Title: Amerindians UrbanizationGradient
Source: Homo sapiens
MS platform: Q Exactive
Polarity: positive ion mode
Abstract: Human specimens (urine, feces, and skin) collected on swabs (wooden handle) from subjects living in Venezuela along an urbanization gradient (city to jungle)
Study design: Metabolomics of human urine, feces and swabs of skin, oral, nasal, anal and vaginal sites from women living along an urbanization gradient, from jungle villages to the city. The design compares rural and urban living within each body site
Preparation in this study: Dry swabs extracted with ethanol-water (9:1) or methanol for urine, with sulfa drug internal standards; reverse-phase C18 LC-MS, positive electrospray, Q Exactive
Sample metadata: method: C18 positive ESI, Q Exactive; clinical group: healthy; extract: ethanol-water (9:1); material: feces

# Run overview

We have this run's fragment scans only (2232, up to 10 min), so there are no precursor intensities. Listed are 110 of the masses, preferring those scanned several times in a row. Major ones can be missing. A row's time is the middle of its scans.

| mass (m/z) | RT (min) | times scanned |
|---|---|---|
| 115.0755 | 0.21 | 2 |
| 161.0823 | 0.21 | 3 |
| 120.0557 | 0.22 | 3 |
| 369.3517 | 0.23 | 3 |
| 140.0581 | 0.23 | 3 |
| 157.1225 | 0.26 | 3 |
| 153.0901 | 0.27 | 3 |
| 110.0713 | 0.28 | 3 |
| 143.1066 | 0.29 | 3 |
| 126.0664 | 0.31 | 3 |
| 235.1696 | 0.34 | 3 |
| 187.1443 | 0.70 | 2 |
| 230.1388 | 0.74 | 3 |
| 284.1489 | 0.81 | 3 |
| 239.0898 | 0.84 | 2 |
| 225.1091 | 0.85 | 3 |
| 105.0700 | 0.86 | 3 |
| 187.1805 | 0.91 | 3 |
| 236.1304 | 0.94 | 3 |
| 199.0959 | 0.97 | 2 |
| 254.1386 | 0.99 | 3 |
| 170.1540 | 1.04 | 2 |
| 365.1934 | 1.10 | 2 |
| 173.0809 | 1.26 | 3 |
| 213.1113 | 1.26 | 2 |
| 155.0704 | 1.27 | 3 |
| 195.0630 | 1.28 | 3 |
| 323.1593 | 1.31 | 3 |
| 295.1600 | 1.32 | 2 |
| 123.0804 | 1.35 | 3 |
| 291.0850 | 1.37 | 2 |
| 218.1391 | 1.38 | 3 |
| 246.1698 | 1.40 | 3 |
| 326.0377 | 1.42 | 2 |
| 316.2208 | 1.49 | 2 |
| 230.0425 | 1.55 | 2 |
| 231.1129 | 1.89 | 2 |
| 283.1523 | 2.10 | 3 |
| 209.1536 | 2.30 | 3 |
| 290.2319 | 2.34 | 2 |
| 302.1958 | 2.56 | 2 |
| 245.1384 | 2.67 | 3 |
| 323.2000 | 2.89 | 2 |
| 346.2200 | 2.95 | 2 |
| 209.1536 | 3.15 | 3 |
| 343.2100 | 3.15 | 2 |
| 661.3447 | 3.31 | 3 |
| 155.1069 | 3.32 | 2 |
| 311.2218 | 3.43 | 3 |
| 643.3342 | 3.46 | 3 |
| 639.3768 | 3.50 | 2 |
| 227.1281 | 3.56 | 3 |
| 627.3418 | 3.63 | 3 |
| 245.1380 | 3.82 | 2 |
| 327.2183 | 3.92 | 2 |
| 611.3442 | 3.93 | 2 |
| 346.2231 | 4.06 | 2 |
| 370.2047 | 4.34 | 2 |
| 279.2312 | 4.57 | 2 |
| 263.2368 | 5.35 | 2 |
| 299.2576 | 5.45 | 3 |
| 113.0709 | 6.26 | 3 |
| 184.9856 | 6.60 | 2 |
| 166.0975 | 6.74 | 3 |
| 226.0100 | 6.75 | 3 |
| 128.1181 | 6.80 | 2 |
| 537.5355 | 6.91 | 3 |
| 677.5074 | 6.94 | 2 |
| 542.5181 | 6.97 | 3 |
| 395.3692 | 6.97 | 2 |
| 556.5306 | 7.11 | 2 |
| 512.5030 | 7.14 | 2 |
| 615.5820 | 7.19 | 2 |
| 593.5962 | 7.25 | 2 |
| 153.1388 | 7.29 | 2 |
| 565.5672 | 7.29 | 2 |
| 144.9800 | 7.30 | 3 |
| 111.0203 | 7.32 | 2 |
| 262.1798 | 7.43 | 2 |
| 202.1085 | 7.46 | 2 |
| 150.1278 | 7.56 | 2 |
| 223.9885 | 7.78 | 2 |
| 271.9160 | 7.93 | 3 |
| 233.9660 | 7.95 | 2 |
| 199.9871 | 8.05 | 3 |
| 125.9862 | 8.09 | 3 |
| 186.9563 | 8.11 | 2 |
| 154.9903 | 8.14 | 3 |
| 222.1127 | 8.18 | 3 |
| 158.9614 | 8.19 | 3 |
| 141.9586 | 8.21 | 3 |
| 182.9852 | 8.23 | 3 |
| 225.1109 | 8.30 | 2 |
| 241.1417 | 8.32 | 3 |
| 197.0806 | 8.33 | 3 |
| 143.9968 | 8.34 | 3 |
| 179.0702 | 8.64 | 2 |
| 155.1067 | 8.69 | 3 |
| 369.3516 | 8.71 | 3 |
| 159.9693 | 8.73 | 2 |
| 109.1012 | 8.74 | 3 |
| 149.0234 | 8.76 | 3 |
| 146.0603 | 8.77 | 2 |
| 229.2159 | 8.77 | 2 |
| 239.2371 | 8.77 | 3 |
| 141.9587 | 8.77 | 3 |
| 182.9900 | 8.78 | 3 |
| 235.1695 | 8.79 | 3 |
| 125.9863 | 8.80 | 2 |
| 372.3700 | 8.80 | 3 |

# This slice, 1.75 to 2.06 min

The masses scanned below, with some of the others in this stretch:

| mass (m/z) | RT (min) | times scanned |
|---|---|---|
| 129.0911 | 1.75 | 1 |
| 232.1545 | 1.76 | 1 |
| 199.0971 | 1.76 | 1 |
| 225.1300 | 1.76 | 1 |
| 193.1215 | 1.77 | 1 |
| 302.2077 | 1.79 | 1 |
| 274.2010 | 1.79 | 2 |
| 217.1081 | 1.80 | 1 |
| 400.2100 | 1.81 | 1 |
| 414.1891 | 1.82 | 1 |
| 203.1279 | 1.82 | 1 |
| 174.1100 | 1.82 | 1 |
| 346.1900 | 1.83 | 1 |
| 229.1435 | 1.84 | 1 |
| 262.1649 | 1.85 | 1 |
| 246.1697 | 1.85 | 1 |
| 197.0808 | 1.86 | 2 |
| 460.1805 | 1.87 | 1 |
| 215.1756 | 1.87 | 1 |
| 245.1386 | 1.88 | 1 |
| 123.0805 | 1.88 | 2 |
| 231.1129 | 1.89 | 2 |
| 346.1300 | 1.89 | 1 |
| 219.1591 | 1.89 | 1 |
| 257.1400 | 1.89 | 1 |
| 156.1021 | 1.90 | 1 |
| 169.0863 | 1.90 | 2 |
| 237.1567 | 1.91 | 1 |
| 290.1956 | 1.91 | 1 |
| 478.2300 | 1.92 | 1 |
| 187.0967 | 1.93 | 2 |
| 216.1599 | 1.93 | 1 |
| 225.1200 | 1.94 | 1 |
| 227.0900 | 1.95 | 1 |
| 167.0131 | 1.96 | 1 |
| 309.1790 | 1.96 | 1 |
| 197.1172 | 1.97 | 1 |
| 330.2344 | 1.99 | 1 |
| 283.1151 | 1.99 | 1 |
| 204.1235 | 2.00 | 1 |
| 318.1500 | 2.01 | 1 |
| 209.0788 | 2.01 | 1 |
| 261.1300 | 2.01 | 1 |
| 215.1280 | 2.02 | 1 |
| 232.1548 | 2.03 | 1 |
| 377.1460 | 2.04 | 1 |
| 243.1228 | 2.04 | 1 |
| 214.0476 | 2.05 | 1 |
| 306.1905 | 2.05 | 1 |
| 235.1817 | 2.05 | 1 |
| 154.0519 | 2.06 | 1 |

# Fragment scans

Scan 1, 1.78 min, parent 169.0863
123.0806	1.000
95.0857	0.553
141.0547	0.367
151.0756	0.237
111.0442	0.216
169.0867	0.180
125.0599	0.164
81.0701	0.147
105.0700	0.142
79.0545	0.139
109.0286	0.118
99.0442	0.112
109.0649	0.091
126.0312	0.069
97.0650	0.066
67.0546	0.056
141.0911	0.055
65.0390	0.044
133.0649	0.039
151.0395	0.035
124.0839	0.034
Ion formula C9H13O3+; adduct and structure open. (p = 1.00).
Fragment ions: 169.0867 = precursor | 151.0756 = C9H11O2+ | 141.0911 = C8H13O2+ | 141.0547 = C7H9O3+ | 125.0599 = C7H9O2+ | 123.0806 = C8H11O+ | 111.0442 = C6H7O2+ | 109.0649 = C7H9O+ | 109.0286 = C6H5O2+ | 105.0700 = C8H9+ | 99.0442 = C5H7O2+ | 97.0650 = C6H9O+ | 95.0857 = C7H11+ | 81.0701 = C6H9+ | 79.0545 = C6H7+ | 67.0546 = C5H7+ | 65.0390 = C5H5+

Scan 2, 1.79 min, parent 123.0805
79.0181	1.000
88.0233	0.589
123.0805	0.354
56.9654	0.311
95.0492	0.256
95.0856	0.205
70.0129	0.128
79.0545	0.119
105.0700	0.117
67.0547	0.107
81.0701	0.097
Likely formula C8H10O ([M+H]+, ion C8H11O+). (p = 0.97).
Fragment ions: 123.0805 = precursor | 105.0700 = C8H9+ | 95.0856 = C7H11+ | 95.0492 = C6H7O+ | 81.0701 = C6H9+ | 79.0545 = C6H7+ | 79.0181 = C5H3O+ | 67.0547 = C5H7+

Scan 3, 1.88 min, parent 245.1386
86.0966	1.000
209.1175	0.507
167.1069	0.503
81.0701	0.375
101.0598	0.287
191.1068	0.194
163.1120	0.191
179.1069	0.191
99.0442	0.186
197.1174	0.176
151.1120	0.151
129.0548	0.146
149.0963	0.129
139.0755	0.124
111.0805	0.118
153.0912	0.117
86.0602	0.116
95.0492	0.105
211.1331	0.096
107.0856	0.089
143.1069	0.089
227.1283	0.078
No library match. No confident formula. Mass differences fit 2 H2O to 209.1175, 3 H2O to 191.1068. Low-mass fragments fit 107.0856 C8H11+, 86.0966 C5H12N+, 86.0602 C4H8NO+, 81.0701 C6H9+.

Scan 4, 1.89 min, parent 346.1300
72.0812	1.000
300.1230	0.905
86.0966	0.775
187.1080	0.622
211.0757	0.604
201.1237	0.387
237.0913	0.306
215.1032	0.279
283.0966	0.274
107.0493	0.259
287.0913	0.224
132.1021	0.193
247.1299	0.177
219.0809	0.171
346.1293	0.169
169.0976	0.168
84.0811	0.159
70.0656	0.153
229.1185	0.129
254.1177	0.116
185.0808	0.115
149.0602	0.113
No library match. No confident formula. Low-mass fragments fit 86.0966 C5H12N+, 84.0811 C5H10N+, 72.0812 C4H10N+, 70.0656 C4H8N+.

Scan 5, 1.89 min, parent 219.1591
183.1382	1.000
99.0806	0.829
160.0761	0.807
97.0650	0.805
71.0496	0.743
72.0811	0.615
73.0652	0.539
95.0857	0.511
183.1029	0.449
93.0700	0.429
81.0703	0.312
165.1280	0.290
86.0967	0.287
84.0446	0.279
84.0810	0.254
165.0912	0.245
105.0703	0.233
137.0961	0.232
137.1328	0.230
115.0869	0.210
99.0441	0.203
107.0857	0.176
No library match. No confident formula. Mass differences fit 2 H2O to 183.1382, 3 H2O to 165.1280. Low-mass fragments fit 86.0967 C5H12N+, 84.0810 C5H10N+, 72.0811 C4H10N+, 71.0496 C4H7O+.

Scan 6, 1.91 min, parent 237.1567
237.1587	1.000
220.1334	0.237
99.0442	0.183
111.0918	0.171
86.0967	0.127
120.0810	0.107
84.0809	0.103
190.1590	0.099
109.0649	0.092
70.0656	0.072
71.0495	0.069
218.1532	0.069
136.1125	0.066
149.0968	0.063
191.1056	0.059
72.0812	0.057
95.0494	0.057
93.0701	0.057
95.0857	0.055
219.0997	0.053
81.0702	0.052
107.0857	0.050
Likely formula C11H22N2O2 ([M+Na]+, ion C11H22N2NaO2+). Another ion of the same compound would help confirm this. (p = 0.87).
Fragment ions: 237.1587 = precursor | 191.1056 = C10H16NaO2+ | 149.0968 = C10H13O+ | 136.1125 = C9H14N+ | 120.0810 = C8H10N+ | 111.0918 = C6H11N2+ | 109.0649 = C7H9O+ | 107.0857 = C8H11+ | 99.0442 = C5H7O2+ | 95.0857 = C7H11+ | 95.0494 = C6H7O+ | 93.0701 = C7H9+ | 86.0967 = C5H12N+ | 84.0809 = C5H10N+ | 81.0702 = C6H9+ | 72.0812 = C4H10N+ | 71.0495 = C4H7O+ | 70.0656 = C4H8N+

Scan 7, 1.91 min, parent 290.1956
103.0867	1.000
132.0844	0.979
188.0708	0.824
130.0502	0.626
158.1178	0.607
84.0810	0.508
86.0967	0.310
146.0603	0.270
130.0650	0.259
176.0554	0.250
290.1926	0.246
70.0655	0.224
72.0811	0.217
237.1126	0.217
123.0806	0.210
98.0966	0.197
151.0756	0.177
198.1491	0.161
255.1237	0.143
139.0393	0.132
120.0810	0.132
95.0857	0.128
Best ion formula, uncertain: C14H28NO5+. A better scan would help confirm this. (p = 0.73).
Fragment ions: 198.1491 = C11H20NO2+ | 176.0554 = C6H10NO5+ | 158.1178 = C8H16NO2+ | 151.0756 = C9H11O2+ | 146.0603 = C9H8NO+ | 139.0393 = C7H7O3+ | 130.0650 = C9H8N+ | 130.0502 = C5H8NO3+ | 123.0806 = C8H11O+ | 120.0810 = C8H10N+ | 98.0966 = C6H12N+ | 95.0857 = C7H11+ | 86.0967 = C5H12N+ | 84.0810 = C5H10N+ | 72.0811 = C4H10N+ | 70.0655 = C4H8N+

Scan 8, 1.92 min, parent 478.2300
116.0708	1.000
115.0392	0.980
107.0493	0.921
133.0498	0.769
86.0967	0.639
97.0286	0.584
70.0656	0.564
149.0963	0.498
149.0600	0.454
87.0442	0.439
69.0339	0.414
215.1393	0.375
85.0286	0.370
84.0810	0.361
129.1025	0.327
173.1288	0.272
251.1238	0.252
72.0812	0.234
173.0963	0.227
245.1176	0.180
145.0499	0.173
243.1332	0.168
Ion formula C21H36NO11+; adduct and structure open. (p = 1.00).
Fragment ions: 245.1176 = C15H17O3+ | 173.0963 = C12H13O+ | 149.0963 = C10H13O+ | 149.0600 = C9H9O2+ | 145.0499 = C6H9O4+ | 133.0498 = C5H9O4+ | 115.0392 = C5H7O3+ | 107.0493 = C7H7O+ | 97.0286 = C5H5O2+ | 87.0442 = C4H7O2+ | 85.0286 = C4H5O2+ | 69.0339 = C4H5O+

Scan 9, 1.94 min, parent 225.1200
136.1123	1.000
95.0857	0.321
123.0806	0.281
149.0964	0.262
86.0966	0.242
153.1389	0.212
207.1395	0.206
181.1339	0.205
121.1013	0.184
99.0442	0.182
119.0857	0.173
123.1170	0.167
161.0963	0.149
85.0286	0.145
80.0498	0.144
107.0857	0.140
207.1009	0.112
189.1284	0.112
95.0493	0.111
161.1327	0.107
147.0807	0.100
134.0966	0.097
Best ion formula, uncertain: C9H18N2NaO3+. Another ion of the same compound would help confirm this. (p = 0.59).
Fragment ions: 136.1123 = C9H14N+ | 134.0966 = C9H12N+ | 123.1170 = C9H15+ | 123.0806 = C8H11O+ | 119.0857 = C9H11+ | 107.0857 = C8H11+ | 99.0442 = C5H7O2+ | 95.0857 = C7H11+ | 95.0493 = C6H7O+ | 86.0966 = C5H12N+ | 85.0286 = C4H5O2+ | 80.0498 = C5H6N+

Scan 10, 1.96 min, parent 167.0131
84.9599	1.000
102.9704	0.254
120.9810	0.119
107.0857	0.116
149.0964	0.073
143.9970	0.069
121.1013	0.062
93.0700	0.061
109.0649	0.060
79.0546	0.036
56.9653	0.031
Likely calcium adduct ion: CaC5H7N2O2+. (p = 0.54)

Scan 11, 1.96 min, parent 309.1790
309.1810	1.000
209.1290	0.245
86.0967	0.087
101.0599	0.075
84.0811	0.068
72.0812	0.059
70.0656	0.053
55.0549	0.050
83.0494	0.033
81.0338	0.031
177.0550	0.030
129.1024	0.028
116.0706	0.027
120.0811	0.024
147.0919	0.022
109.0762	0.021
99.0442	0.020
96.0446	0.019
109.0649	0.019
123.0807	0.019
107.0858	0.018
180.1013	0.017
Best ion formula, uncertain: C16H25N2O4+. A better scan would help confirm this. (p = 0.74).
Fragment ions: 309.1810 = precursor | 209.1290 = C11H17N2O2+ | 180.1013 = C10H14NO2+ | 177.0550 = C10H9O3+ | 147.0919 = C9H11N2+ | 129.1024 = C6H13N2O+ | 123.0807 = C8H11O+ | 120.0811 = C8H10N+ | 116.0706 = C5H10NO2+ | 109.0762 = C6H9N2+ | 109.0649 = C7H9O+ | 107.0858 = C8H11+ | 101.0599 = C5H9O2+ | 99.0442 = C5H7O2+ | 96.0446 = C5H6NO+ | 86.0967 = C5H12N+ | 84.0811 = C5H10N+ | 83.0494 = C5H7O+ | 81.0338 = C5H5O+ | 72.0812 = C4H10N+ | 70.0656 = C4H8N+ | 55.0549 = C4H7+
Candidates for C16H24N2O4 [M+H]+, with the chance of each: CC(=O)NC(C(=O)NC(CO)Cc1ccc(O)cc1)C(C)C (in silico): 0.12 | none of these: 0.88

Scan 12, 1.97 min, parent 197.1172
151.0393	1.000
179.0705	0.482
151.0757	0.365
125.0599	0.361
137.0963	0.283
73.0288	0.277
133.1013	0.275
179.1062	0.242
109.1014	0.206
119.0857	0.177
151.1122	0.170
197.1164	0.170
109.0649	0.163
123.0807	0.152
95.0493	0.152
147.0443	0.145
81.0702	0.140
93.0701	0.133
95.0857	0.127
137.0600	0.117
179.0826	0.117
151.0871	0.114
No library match. No confident formula. Mass differences fit H2O to 179.1062, C2H6O to 151.0757, C2H4O2 to 137.0963, CH2O2 + H2O to 133.1013. Low-mass fragments fit 133.1013 C10H13+, 119.0857 C9H11+, 109.1014 C8H13+, 95.0857 C7H11+, 93.0701 C7H9+, 81.0702 C6H9+, 73.0288 C3H5O2+.

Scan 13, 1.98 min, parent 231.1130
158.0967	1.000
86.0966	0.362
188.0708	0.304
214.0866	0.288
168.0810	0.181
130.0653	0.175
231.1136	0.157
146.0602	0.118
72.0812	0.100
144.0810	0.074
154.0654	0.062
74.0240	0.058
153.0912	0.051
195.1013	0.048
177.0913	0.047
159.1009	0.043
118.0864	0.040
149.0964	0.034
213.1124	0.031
Formula C13H14N2O2, ion [M+H]+. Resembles Tetrahydroharman-3-carboxylic acid (CC1NC(C(=O)O)Cc2c1[nH]c1ccccc21) but not peak for peak; possibly an isomer. (Alkaloids and derivatives / Harmala alkaloids).
Fragment ions: 231.1136 = precursor | 214.0866 = C13H12NO2+ | 188.0708 = C11H10NO2+ | 168.0810 = C12H10N+ | 158.0967 = C11H12N+ | 154.0654 = C11H8N+ | 146.0602 = C9H8NO+ | 144.0810 = C10H10N+ | 130.0653 = C9H8N+ | 74.0240 = C2H4NO2+

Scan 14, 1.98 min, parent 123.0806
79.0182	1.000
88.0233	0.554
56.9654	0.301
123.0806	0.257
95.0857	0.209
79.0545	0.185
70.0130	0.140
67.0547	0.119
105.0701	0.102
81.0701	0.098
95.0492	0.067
Likely formula C8H10O ([M+H]+, ion C8H11O+). (p = 0.97).
Fragment ions: 123.0806 = precursor | 105.0701 = C8H9+ | 95.0857 = C7H11+ | 95.0492 = C6H7O+ | 81.0701 = C6H9+ | 79.0545 = C6H7+ | 79.0182 = C5H3O+ | 67.0547 = C5H7+

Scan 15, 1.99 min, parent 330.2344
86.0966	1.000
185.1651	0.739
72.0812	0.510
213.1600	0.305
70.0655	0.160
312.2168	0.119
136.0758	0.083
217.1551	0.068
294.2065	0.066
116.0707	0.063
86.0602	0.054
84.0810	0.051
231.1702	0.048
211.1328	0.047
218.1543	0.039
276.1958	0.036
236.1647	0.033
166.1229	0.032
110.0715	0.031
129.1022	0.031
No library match. No confident formula. Low-mass fragments fit 116.0707 C5H10NO2+, 86.0966 C5H12N+, 86.0602 C4H8NO+, 84.0810 C5H10N+, 72.0812 C4H10N+, 70.0655 C4H8N+.

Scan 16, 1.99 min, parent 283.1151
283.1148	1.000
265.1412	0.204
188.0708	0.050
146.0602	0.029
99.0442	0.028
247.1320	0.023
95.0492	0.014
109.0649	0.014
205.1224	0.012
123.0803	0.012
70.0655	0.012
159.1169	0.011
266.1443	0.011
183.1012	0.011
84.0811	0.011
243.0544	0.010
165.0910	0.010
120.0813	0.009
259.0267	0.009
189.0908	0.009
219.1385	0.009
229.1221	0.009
Best ion formula, uncertain: C12H20NaO6+. Another ion of the same compound would help confirm this.

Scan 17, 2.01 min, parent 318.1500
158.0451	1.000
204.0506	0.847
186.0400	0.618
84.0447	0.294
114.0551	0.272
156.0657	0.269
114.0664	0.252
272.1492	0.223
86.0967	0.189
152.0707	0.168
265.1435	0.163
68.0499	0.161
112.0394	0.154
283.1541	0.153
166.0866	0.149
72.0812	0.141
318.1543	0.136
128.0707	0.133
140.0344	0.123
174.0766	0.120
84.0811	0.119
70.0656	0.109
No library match. No confident formula. Low-mass fragments fit 140.0344 C6H6NO3+, 114.0551 C5H8NO2+, 112.0394 C5H6NO2+, 86.0967 C5H12N+, 84.0811 C5H10N+, 84.0447 C4H6NO+, 72.0812 C4H10N+, 70.0656 C4H8N+, 68.0499 C4H6N+.

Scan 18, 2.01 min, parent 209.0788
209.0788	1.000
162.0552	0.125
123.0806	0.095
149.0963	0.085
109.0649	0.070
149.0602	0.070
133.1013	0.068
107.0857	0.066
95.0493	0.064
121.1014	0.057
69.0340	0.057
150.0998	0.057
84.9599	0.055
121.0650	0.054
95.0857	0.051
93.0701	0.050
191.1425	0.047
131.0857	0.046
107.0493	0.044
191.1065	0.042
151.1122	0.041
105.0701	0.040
Likely formula C9H14O4 ([M+Na]+, ion C9H14NaO4+). Another ion of the same compound would help confirm this. (p = 0.82).
Fragment ions: 209.0788 = precursor | 149.0602 = C9H9O2+ | 123.0806 = C8H11O+ | 121.0650 = C8H9O+ | 109.0649 = C7H9O+ | 107.0857 = C8H11+ | 107.0493 = C7H7O+ | 105.0701 = C8H9+ | 95.0857 = C7H11+ | 95.0493 = C6H7O+ | 93.0701 = C7H9+ | 69.0340 = C4H5O+

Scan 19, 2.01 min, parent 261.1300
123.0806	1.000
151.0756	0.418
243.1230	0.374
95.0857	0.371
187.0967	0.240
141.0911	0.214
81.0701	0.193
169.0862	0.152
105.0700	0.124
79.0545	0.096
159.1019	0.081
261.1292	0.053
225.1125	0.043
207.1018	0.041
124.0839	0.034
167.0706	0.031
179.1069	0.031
Tentatively pentaethylene glycol, OCCOCCOCCOCCOCCO (C10H22O6, [M+Na]+). Another ion of the same compound would help confirm this. (p = 0.69).
Fragment ions: 261.1292 = precursor | 187.0967 = C9H15O4+ | 169.0862 = C9H13O3+ | 159.1019 = C8H15O3+ | 151.0756 = C9H11O2+ | 141.0911 = C8H13O2+ | 123.0806 = C8H11O+ | 105.0700 = C8H9+ | 95.0857 = C7H11+ | 81.0701 = C6H9+ | 79.0545 = C6H7+

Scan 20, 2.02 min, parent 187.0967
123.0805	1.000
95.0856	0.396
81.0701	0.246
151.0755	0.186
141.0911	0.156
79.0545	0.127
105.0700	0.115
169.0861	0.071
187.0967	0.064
Appears at about the same time as scan 18, and the two masses fit one molecule, C9H14O4, as [M+Na]+ there and [M+H]+ here. The ion is then C9H15O4+.
Fragment ions: 187.0967 = precursor | 169.0861 = C9H13O3+ | 151.0755 = C9H11O2+ | 141.0911 = C8H13O2+ | 123.0805 = C8H11O+ | 105.0700 = C8H9+ | 95.0856 = C7H11+ | 81.0701 = C6H9+ | 79.0545 = C6H7+

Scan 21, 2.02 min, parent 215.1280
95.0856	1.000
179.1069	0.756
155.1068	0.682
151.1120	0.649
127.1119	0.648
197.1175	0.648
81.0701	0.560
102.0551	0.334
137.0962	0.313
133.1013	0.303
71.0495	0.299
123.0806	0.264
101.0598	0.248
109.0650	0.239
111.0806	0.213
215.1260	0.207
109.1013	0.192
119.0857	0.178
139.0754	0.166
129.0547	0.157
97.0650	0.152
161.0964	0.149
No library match. No confident formula. Mass differences fit H2O to 197.1175, 2 H2O to 179.1069, C2H4O2 to 155.1068, CH2O2 + H2O to 151.1120. Low-mass fragments fit 109.1013 C8H13+, 95.0856 C7H11+, 81.0701 C6H9+.

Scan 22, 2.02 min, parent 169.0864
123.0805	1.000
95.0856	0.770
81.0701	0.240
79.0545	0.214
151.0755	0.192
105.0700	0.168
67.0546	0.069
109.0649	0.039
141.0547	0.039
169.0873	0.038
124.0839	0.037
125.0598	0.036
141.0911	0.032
Ion formula C9H13O3+; adduct and structure open. (p = 1.00).
Fragment ions: 169.0873 = precursor | 151.0755 = C9H11O2+ | 123.0805 = C8H11O+ | 105.0700 = C8H9+ | 95.0856 = C7H11+ | 81.0701 = C6H9+ | 79.0545 = C6H7+ | 67.0546 = C5H7+

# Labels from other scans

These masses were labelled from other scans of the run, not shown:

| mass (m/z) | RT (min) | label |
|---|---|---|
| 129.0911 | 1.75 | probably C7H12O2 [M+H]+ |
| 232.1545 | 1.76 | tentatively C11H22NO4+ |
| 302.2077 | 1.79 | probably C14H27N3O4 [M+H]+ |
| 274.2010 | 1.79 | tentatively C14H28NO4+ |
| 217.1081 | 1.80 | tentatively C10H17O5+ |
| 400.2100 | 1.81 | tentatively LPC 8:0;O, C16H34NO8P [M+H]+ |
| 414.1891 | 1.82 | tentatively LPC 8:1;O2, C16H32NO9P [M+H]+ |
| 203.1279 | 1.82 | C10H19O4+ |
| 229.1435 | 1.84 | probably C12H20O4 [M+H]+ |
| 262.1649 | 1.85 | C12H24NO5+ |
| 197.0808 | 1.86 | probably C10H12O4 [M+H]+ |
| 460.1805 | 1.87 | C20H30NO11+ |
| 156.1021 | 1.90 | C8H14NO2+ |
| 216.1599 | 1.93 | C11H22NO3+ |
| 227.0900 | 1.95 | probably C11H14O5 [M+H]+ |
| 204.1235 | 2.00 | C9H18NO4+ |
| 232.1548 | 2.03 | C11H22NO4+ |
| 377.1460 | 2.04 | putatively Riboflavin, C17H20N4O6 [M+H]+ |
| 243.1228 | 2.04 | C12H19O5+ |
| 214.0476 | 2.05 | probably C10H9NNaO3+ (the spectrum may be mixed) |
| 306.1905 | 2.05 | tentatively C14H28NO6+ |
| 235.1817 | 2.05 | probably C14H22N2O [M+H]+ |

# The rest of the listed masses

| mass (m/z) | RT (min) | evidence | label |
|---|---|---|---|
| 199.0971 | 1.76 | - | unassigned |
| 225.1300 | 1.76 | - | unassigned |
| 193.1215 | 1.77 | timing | probably [M+H-2H2O]+ of the molecule that gives 229.1435 (C12H20O4) |
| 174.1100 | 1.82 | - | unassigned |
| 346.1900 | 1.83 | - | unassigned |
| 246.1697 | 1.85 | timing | probably [M+NH4]+ of the molecule that gives 229.1435 (C12H20O4) |
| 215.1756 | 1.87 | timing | probably [M+H]+ of the molecule that gives 237.1567 (C11H22N2O2) |
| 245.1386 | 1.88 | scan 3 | unassigned |
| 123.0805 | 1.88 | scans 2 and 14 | probably C8H10O [M+H]+ |
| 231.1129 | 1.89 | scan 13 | tentatively Tetrahydroharman-3-carboxylic acid or an isomer, C13H14N2O2 [M+H]+ |
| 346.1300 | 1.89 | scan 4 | unassigned |
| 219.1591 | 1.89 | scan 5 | unassigned |
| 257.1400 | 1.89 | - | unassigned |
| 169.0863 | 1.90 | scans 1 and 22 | C9H13O3+ |
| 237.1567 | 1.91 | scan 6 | probably C11H22N2O2 [M+Na]+ |
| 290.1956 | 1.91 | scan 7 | tentatively C14H28NO5+ |
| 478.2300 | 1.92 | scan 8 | C21H36NO11+ |
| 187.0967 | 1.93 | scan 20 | C9H15O4+ |
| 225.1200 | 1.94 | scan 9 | tentatively C9H18N2NaO3+ |
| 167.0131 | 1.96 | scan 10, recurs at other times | probably a calcium adduct ion (perhaps background, or a peak's tail) |
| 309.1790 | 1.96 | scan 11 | tentatively C16H25N2O4+ |
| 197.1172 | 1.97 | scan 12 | unassigned |
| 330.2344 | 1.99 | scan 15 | unassigned |
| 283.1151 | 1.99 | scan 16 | tentatively C12H20NaO6+ |
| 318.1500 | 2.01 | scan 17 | unassigned |
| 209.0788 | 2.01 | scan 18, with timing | probably C9H14O4 [M+Na]+, though it may just be [M+H-H2O]+ of the molecule that gives 227.0900 (C11H14O5) |
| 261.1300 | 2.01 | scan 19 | tentatively pentaethylene glycol, C10H22O6 [M+Na]+, usually a lab contaminant |
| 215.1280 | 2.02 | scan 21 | unassigned |
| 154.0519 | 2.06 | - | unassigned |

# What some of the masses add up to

- At 1.84 min, 3 masses probably come from one molecule, C12H20O4: 229.1435 [M+H]+, 246.1697 [M+NH4]+ and 193.1215 [M+H-2H2O]+.
- At 1.91 min, 2 masses probably come from one molecule, C11H22N2O2: 237.1567 [M+Na]+ and 215.1756 [M+H]+.